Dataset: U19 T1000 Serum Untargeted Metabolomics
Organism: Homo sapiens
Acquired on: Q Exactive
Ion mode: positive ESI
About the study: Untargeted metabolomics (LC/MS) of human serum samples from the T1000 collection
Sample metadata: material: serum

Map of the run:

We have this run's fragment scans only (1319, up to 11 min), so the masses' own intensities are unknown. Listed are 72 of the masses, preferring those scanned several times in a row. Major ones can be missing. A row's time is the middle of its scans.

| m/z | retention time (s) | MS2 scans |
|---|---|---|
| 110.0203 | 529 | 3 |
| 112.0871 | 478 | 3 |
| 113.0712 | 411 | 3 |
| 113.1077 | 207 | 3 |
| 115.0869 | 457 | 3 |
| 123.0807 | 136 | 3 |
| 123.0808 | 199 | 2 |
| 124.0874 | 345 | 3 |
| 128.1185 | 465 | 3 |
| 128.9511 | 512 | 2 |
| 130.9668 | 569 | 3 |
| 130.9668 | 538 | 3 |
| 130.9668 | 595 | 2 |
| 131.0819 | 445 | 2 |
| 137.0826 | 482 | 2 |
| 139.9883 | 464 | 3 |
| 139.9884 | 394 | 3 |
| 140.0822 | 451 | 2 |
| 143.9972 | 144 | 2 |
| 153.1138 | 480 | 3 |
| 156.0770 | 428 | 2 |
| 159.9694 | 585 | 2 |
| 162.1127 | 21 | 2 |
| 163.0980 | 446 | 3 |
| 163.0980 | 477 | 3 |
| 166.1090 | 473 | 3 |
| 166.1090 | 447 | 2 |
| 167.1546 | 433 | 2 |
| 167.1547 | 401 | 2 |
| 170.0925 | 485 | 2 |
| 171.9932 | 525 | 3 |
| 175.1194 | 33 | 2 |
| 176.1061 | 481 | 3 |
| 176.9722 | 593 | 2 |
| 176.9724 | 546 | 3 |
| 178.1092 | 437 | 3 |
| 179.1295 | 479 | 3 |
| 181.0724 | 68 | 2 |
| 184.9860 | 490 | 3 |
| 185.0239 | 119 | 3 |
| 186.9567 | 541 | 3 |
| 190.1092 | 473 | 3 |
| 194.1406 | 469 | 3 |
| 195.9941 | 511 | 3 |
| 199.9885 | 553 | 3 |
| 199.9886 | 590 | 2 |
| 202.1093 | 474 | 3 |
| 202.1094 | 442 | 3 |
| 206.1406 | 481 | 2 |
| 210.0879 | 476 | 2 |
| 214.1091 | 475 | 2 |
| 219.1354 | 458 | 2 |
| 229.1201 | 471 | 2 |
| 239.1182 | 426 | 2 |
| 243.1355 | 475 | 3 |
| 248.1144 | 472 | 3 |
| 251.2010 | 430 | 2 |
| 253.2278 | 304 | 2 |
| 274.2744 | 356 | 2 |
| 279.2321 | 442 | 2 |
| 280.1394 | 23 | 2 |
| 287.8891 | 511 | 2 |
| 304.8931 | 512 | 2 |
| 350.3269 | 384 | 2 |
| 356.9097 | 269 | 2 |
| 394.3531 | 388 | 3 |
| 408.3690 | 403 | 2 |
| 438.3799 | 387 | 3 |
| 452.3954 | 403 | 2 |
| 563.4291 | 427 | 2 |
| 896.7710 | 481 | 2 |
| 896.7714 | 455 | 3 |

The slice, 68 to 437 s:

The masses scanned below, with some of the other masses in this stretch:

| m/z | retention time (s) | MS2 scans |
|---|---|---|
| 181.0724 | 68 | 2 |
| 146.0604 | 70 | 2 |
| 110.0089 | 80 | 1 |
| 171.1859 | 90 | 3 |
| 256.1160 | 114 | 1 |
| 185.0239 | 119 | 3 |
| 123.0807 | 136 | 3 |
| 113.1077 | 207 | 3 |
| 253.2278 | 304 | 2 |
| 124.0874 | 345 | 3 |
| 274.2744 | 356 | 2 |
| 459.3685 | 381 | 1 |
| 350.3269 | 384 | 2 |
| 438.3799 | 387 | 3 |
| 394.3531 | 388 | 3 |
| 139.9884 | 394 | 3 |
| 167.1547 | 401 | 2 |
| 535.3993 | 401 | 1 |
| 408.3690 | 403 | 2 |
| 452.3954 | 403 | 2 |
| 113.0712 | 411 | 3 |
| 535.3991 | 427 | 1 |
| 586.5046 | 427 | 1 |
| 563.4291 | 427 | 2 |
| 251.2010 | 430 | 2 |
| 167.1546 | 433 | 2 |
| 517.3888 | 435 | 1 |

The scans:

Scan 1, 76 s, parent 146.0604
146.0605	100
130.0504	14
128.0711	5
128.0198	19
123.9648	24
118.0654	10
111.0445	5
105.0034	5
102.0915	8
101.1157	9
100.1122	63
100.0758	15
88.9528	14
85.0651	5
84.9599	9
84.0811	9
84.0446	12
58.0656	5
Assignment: Ion formula C9H8NO+; adduct and structure open. A better scan would help confirm this. Much of the strong signal is not assigned to this ion.

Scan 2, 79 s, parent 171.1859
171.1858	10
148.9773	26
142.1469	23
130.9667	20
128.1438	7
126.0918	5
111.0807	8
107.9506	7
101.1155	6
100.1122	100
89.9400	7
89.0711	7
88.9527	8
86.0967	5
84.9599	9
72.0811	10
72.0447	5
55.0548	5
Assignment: Likely formula C10H22N2 ([M+H]+, ion C10H23N2+). Confidence 0.85.
Peak assignments:
55.0548 C4H7+
72.0811 C4H10N+ (loss of C6H13N)
86.0967 C5H12N+ (loss of C5H11N)
100.1122 C6H14N+ (loss of C4H9N)
128.1438 C8H18N+ (loss of C2H5N)
171.1858 C10H23N2+ precursor

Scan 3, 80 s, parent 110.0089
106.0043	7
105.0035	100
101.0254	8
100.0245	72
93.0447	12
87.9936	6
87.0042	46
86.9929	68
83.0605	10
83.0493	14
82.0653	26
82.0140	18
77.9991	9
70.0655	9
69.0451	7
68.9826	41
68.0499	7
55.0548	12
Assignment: Reads as magnesium adduct ion (MgC3H4NO2+). Confidence 0.96.

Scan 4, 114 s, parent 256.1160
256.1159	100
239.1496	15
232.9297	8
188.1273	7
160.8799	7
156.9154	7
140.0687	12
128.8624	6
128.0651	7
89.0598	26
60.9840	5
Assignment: Ion formula C10H19NNaO5+; adduct and structure open. This ion alone may not settle the call.

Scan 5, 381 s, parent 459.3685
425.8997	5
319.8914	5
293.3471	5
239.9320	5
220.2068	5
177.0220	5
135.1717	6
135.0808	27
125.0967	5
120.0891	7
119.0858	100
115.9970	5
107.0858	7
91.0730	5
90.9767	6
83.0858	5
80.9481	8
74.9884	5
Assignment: Low-mass fragments fit 135.0808 C9H11O+, 119.0858 C9H11+, 107.0858 C8H11+, 83.0858 C6H11+. Candidate ion formulas, none certain: C26H51O6+ 0.41.

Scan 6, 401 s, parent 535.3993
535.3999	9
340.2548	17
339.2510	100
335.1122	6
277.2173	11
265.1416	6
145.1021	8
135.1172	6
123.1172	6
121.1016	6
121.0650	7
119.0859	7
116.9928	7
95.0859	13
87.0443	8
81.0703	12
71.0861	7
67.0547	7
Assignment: Low-mass fragments fit 135.1172 C10H15+, 123.1172 C9H15+, 121.1016 C9H13+, 121.0650 C8H9O+, 119.0859 C9H11+, 95.0859 C7H11+, 87.0443 C4H7O2+, 81.0703 C6H9+, 71.0861 C5H11+, 67.0547 C5H7+.

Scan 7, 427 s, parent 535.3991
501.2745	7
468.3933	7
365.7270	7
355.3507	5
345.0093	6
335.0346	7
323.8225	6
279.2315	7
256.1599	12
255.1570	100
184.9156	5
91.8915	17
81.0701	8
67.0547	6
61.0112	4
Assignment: Low-mass fragments fit 81.0701 C6H9+, 67.0547 C5H7+.

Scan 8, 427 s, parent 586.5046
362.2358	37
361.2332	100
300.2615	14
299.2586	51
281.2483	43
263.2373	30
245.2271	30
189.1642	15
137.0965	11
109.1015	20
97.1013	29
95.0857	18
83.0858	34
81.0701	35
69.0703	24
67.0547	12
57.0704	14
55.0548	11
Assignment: Low-mass fragments fit 137.0965 C9H13O+, 109.1015 C8H13+, 97.1013 C7H13+, 95.0857 C7H11+, 83.0858 C6H11+, 81.0701 C6H9+, 69.0703 C5H9+, 67.0547 C5H7+, 57.0704 C4H9+, 55.0548 C4H7+.

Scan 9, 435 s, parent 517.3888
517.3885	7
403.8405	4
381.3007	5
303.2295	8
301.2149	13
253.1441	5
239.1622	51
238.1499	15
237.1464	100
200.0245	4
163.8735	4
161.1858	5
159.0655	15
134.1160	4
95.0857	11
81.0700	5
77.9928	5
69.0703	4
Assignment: Low-mass fragments fit 159.0655 C7H11O4+, 95.0857 C7H11+.

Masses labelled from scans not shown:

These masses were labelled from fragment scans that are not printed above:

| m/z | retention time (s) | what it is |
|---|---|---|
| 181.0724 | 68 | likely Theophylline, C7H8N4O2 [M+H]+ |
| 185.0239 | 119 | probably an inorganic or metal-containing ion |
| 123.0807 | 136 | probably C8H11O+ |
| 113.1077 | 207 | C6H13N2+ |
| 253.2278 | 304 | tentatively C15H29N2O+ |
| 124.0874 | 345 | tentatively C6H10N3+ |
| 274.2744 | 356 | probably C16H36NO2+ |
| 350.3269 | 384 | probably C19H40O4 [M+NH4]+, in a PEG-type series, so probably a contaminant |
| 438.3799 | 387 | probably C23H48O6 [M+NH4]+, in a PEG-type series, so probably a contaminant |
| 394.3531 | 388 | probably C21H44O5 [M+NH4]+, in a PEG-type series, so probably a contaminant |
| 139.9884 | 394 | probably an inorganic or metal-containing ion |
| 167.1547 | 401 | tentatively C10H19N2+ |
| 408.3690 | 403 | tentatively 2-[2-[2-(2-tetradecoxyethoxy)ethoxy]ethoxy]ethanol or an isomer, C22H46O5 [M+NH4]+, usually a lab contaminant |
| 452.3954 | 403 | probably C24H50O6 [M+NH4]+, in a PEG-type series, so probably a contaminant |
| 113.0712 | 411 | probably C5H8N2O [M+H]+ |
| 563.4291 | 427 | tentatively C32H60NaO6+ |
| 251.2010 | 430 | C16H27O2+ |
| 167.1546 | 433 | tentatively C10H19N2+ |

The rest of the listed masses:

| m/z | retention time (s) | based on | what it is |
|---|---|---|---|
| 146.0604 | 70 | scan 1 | probably C9H8NO+ (the spectrum may be mixed) |
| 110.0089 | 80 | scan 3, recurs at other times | probably a magnesium adduct ion (perhaps background, or a peak's tail) |
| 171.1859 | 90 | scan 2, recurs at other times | probably C10H22N2 [M+H]+ (perhaps background, or a peak's tail) |
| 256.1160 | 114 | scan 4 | probably C10H19NNaO5+ |
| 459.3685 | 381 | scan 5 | unlabelled |
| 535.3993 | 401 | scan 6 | unlabelled |
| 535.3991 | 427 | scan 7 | unlabelled |
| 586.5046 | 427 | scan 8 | unlabelled |
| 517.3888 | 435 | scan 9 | unlabelled |